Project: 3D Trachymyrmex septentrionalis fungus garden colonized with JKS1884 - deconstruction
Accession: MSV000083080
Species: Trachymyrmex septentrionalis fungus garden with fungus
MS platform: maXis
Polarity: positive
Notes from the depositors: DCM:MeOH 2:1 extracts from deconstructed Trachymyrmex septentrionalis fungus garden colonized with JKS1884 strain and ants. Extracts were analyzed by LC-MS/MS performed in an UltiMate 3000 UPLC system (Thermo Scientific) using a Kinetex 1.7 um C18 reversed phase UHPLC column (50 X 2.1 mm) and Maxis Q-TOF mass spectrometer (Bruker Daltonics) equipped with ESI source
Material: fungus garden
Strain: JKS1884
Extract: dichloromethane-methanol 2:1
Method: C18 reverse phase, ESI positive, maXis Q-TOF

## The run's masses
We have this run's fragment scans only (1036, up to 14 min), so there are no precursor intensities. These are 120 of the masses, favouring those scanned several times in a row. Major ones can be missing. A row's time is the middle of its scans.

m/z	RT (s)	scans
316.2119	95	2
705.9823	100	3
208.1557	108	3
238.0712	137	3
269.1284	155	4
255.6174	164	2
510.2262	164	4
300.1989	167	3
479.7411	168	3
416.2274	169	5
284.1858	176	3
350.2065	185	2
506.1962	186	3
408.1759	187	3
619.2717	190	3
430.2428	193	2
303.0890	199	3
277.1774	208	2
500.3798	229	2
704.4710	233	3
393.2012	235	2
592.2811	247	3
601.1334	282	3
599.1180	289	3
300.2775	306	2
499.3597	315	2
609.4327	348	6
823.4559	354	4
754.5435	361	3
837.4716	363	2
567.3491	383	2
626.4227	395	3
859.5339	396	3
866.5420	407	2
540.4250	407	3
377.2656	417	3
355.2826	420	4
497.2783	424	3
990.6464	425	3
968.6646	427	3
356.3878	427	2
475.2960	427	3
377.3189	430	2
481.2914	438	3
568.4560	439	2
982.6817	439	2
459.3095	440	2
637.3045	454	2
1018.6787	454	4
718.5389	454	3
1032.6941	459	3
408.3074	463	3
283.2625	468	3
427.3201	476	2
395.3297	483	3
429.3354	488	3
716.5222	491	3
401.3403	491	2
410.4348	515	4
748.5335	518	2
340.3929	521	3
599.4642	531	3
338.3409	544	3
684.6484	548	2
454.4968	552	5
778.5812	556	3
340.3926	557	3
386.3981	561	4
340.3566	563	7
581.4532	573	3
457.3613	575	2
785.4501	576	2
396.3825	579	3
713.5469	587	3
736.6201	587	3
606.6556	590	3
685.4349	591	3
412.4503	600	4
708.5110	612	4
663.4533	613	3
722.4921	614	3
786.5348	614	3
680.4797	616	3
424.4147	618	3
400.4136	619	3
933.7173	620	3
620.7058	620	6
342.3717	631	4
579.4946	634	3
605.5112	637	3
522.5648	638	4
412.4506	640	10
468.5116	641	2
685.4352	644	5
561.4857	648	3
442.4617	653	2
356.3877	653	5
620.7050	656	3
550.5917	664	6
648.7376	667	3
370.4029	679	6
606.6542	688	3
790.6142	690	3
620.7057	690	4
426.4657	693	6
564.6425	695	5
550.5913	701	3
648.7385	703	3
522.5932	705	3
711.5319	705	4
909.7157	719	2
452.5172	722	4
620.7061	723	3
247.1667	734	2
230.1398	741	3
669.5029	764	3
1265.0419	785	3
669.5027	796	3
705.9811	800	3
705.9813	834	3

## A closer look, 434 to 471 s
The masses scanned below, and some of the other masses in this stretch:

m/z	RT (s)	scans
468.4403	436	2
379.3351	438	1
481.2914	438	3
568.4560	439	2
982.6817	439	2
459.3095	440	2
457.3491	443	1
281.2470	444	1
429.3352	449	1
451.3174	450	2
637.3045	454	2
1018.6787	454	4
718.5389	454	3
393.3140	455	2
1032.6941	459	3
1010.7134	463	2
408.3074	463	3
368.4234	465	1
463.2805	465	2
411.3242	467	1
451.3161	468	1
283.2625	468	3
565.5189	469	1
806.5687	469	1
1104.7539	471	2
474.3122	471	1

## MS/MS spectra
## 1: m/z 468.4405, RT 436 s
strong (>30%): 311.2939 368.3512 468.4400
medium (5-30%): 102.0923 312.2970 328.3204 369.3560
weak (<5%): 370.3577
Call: [M+H]+ of C29H57NO3; a weak lead is CCCCCCCCCCCCCCCCCC(=O)OCCN1C(C)(C)CC(O)CC1(C)C or something close to it. Class: Fatty Acyls.
Fragment ions:
- 102.0923 C5H12NO+
- 311.2939 C20H39O2+
- 328.3204 C20H42NO2+
- 368.3512 C23H46NO2+
- 468.4400 C29H58NO3+ precursor

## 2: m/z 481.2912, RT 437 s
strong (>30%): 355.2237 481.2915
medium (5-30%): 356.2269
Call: Likely formula C28H42O5 ([M+Na]+, ion C28H42NaO5+).
Fragment ions:
- 355.2237 C21H32NaO3+
- 481.2915 C28H42NaO5+ precursor

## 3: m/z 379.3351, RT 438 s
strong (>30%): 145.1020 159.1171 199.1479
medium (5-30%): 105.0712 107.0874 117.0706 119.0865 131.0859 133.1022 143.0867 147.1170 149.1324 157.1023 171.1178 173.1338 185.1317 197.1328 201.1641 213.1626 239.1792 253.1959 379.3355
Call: Ion formula C28H43+; adduct and structure open.
Fragment ions:
- 117.0706 C9H9+
- 119.0865 C9H11+
- 131.0859 C10H11+
- 133.1022 C10H13+
- 143.0867 C11H11+
- 145.1020 C11H13+
- 147.1170 C11H15+
- 149.1324 C11H17+
- 157.1023 C12H13+
- 159.1171 C12H15+
- 171.1178 C13H15+
- 173.1338 C13H17+
- 197.1328 C15H17+
- 199.1479 C15H19+
- 201.1641 C15H21+
- 239.1792 C18H23+
- 253.1959 C19H25+
- 379.3355 C28H43+ precursor

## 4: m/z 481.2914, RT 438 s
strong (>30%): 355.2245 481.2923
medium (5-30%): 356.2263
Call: Likely formula C28H42O5 ([M+Na]+, ion C28H42NaO5+).
Fragment ions:
- 355.2245 C21H32NaO3+
- 481.2923 C28H42NaO5+ precursor

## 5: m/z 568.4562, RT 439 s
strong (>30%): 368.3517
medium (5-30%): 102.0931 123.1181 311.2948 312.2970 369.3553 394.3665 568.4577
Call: Likely formula C33H61NO6 ([M+H]+, ion C33H62NO6+).
Fragment ions:
- 311.2948 C20H39O2+
- 368.3517 C23H46NO2+
- 394.3665 C25H48NO2+
- 568.4577 C33H62NO6+ precursor
Chance of each structure for C33H61NO6 [M+H]+:
- CCCCCCCCCCCCCCCCCC(=O)OCCN1C(C)(C)CC(OC(=O)CCC(=O)O)CC1(C)C (in silico): 0.21
- something else: 0.79

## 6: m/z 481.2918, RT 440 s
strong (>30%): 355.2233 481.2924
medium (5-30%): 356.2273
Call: Likely formula C28H42O5 ([M+Na]+, ion C28H42NaO5+).
Fragment ions:
- 355.2233 C21H32NaO3+
- 481.2924 C28H42NaO5+ precursor

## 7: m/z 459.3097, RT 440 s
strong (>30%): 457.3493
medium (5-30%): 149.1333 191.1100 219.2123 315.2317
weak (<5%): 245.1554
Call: Elutes with scan 2, and the two masses fit one molecule, C28H42O5, as [M+Na]+ there and [M+H]+ here. That would make the ion C28H43O5+.

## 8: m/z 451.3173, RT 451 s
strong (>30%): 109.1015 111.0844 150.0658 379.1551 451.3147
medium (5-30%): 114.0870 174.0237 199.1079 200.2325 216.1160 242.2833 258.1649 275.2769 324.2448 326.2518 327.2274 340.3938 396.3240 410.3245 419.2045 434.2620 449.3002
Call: Low-mass fragments fit 109.1015 C8H13+. Formula: undetermined. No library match.

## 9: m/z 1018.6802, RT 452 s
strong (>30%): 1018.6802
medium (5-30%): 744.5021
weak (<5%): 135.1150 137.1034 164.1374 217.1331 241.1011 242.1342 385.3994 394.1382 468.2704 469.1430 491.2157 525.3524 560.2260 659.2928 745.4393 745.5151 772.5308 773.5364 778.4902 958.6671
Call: [M+H-H2O]+ of C53H93N7O13; a weak lead is Surfactin C, CC(C)CCCCCCCCCC1CC(O)=NC(CCC(=O)O)C(O)=NC(CC(C)C)C(O)=NC(CC(C)C)C(O)=NC(C(C)C)C(O)=NC(CC(=O)O)C(O)=NC(CC(C)C)C(O)=NC(CC(C)C)C(=O)O1 or something close to it.
Fragment ions:
- 217.1331 C13H17N2O+
- 241.1011 C19H13+
- 242.1342 C7H20N3O6+
- 659.2928 C34H45NO12+•
- 1018.6802 C53H92N7O12+ precursor

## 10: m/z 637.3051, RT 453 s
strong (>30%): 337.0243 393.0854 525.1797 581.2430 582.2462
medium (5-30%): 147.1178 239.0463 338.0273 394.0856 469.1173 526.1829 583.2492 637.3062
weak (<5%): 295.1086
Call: Best ion formula, uncertain: C33H51O8P2+.
Fragment ions:
- 147.1178 C11H15+
- 239.0463 C11H12O4P+
- 337.0243 C11H15O8P2+
- 393.0854 C15H23O8P2+
- 469.1173 C21H27O8P2+
- 525.1797 C25H35O8P2+
- 581.2430 C29H43O8P2+
- 637.3062 C33H51O8P2+ precursor
Chance of each structure for C33H50O8P2 [M+H]+:
- CC(C)(C)c1ccc(OP2(=O)OCC3(CO2)COP(=O)(Oc2ccc(C(C)(C)C)cc2C(C)(C)C)OC3)c(C(C)(C)C)c1: 0.47
- something else: 0.53

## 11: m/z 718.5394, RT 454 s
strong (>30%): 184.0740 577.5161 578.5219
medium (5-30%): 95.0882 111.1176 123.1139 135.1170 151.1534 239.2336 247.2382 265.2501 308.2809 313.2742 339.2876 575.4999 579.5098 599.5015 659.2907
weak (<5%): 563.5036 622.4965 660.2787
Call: Ion formula C39H77NO8P+; adduct and structure open. A better scan would help confirm this.

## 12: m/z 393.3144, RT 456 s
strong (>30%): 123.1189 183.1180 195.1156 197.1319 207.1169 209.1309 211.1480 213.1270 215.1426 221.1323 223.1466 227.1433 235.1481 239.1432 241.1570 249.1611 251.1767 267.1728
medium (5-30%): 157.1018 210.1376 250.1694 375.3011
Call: Best ion formula, uncertain: C28H41O+. Another ion of the same compound would help confirm this.

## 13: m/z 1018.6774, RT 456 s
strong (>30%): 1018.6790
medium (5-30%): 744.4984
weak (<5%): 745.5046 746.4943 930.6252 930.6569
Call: Likely Surfactin C, CC(C)CCCCCCCCCC1CC(O)=NC(CCC(=O)O)C(O)=NC(CC(C)C)C(O)=NC(CC(C)C)C(O)=NC(C(C)C)C(O)=NC(CC(=O)O)C(O)=NC(CC(C)C)C(O)=NC(CC(C)C)C(=O)O1 or a close isomer (C53H93N7O13, [M+H-H2O]+). A better scan would help confirm this.
Fragment ions:
- 744.4984 C38H70N3O11+
- 930.6252 C49H84N7O10+
- 930.6569 C51H88N5O10+
- 1018.6790 C53H92N7O12+ precursor
Chance of each structure for C53H93N7O13 [M+H-H2O]+:
- Surfactin C, CC(C)CCCCCCCCCC1CC(O)=NC(CCC(=O)O)C(O)=NC(CC(C)C)C(O)=NC(CC(C)C)C(O)=NC(C(C)C)C(O)=NC(CC(=O)O)C(O)=NC(CC(C)C)C(O)=NC(CC(C)C)C(=O)O1: 0.27
- something else: 0.73

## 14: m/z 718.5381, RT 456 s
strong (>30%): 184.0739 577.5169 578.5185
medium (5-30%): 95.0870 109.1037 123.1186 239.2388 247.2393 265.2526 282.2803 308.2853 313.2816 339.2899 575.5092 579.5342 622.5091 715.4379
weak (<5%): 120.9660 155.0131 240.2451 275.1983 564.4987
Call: Ion formula C39H77NO8P+; adduct and structure open.
Fragment ions:
- 184.0739 C5H15NO4P+
- 265.2526 C18H33O+
- 282.2803 C18H36NO+
- 339.2899 C21H39O3+
- 564.4987 C35H66NO4+
- 577.5169 C37H69O4+
- 579.5342 C37H71O4+

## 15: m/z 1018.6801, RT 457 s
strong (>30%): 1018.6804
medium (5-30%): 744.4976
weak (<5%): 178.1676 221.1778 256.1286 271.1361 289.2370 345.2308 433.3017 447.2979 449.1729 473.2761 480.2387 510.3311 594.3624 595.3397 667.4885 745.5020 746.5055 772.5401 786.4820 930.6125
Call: [M+H-H2O]+ of C53H93N7O13; a weak lead is Surfactin C, CC(C)CCCCCCCCCC1CC(O)=NC(CCC(=O)O)C(O)=NC(CC(C)C)C(O)=NC(CC(C)C)C(O)=NC(C(C)C)C(O)=NC(CC(=O)O)C(O)=NC(CC(C)C)C(O)=NC(CC(C)C)C(=O)O1 or something close to it.
Fragment ions:
- 221.1778 C14H23NO+•
- 271.1361 C6H19N6O6+
- 289.2370 C16H33O4+
- 433.3017 C20H41N4O6+
- 595.3397 C34H47N2O7+
- 744.4976 C38H70N3O11+
- 786.4820 C44H68NO11+
- 1018.6804 C53H92N7O12+ precursor
Chance of each structure for C53H93N7O13 [M+H-H2O]+:
- Surfactin C, CC(C)CCCCCCCCCC1CC(O)=NC(CCC(=O)O)C(O)=NC(CC(C)C)C(O)=NC(CC(C)C)C(O)=NC(C(C)C)C(O)=NC(CC(=O)O)C(O)=NC(CC(C)C)C(O)=NC(CC(C)C)C(=O)O1: 0.34
- something else: 0.66

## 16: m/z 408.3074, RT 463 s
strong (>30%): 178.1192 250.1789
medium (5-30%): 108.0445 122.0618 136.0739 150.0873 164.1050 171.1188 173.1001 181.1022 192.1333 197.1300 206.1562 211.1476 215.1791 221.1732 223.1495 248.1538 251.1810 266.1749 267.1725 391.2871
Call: Best ion formula, uncertain: C22H43NNaO4+. A better scan would help confirm this.

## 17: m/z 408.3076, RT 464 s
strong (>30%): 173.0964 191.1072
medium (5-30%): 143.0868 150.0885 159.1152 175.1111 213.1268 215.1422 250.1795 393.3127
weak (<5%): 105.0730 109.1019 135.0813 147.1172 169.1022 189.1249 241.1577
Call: Best ion formula, uncertain: C22H43NNaO4+. A better scan would help confirm this.
Fragment ions:
- 109.1019 C8H13+
- 135.0813 C9H11O+
- 147.1172 C11H15+
- 150.0885 C7H13NNaO+
- 169.1022 C13H13+
- 173.0964 C12H13O+
- 175.1111 C12H15O+
- 189.1249 C11H18NaO+
- 191.1072 C12H15O2+
- 250.1795 C13H25NNaO2+

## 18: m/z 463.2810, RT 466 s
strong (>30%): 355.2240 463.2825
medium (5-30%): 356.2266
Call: Likely formula C28H40O4 ([M+Na]+, ion C28H40NaO4+).
Fragment ions:
- 355.2240 C21H32NaO3+
- 463.2825 C28H40NaO4+ precursor
Chance of each structure for C28H40O4 [M+Na]+:
- Jiangxienone, CC(C)C(C)C=CC(C)C1CCC2C(=CC(=O)OC3(C)CCC=CC3=O)C(=O)CCC21C: 0.48
- something else: 0.52

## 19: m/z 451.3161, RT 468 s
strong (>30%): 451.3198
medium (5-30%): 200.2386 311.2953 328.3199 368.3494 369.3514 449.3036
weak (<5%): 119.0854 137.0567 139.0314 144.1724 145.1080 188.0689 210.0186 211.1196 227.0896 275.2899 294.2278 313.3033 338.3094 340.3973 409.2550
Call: Best ion formula, uncertain: C28H44NaO3+. Another ion of the same compound would help confirm this.

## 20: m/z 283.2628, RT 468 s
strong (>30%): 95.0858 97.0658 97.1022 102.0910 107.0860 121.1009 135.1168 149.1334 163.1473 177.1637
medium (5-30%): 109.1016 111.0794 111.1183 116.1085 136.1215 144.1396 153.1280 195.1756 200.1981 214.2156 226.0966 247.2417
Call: Likely the lipid FA 18:1 (C18H34O2, [M+H]+).
Fragment ions:
- 95.0858 C7H11+
- 97.0658 C6H9O+
- 97.1022 C7H13+
- 107.0860 C8H11+
- 109.1016 C8H13+
- 121.1009 C9H13+
- 135.1168 C10H15+
- 149.1334 C11H17+
- 153.1280 C10H17O+
- 195.1756 C13H23O+
- 247.2417 C18H31+

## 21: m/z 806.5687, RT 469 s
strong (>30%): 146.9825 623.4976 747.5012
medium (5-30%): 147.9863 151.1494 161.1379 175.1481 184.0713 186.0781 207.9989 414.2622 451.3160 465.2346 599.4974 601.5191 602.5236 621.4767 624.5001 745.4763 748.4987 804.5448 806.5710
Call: Best ion formula, uncertain: C46H81NO8P+.

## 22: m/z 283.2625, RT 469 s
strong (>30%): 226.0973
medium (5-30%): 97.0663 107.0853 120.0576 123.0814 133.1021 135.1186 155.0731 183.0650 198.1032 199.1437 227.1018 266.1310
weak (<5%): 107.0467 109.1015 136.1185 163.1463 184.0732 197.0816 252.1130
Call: Best ion formula, uncertain: C18H35O2+. Some main peaks are unassigned, so the spectrum may be mixed.

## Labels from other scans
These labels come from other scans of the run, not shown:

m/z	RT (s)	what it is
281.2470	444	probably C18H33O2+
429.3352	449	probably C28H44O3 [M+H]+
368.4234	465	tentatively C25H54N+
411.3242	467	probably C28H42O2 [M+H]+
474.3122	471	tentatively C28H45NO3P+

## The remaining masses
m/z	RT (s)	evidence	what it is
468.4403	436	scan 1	tentatively CCCCCCCCCCCCCCCCCC(=O)OCCN1C(C)(C)CC(O)CC1(C)C or an isomer, C29H57NO3 [M+H]+, usually a lab contaminant
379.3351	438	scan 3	C28H43+
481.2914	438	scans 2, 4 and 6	probably C28H42O5 [M+Na]+
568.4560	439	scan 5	probably C33H61NO6 [M+H]+
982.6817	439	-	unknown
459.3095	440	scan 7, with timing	probably [M+H]+ of the molecule that gives 481.2914 (C28H42O5)
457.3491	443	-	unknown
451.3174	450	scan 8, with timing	probably [M+Na]+ of the molecule that gives 429.3352 (C28H44O3)
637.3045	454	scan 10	tentatively C33H51O8P2+
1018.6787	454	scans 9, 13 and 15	likely Surfactin C or an isomer, C53H93N7O13 [M+H-H2O]+
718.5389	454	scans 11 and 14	probably C39H77NO8P+
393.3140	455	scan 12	tentatively C28H41O+
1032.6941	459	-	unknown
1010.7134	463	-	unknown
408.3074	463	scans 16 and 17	tentatively C22H43NNaO4+
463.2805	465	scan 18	probably C28H40O4 [M+Na]+
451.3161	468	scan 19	tentatively C28H44NaO3+
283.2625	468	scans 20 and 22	likely FA 18:1, C18H34O2 [M+H]+
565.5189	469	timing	probably [2M+H]+ of the molecule that gives 283.2625 (likely FA 18:1)
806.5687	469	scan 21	tentatively C46H81NO8P+
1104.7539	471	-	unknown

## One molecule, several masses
- At 438 s, 2 masses probably come from one molecule, C28H42O5: 481.2914 [M+Na]+ and 459.3095 [M+H]+.
- At 449 s, 2 masses probably come from one molecule, C28H44O3: 429.3352 [M+H]+ and 451.3174 [M+Na]+.
- At 468 s, 2 masses probably come from one molecule, likely FA 18:1 (C18H34O2): 283.2625 [M+H]+ and 565.5189 [2M+H]+.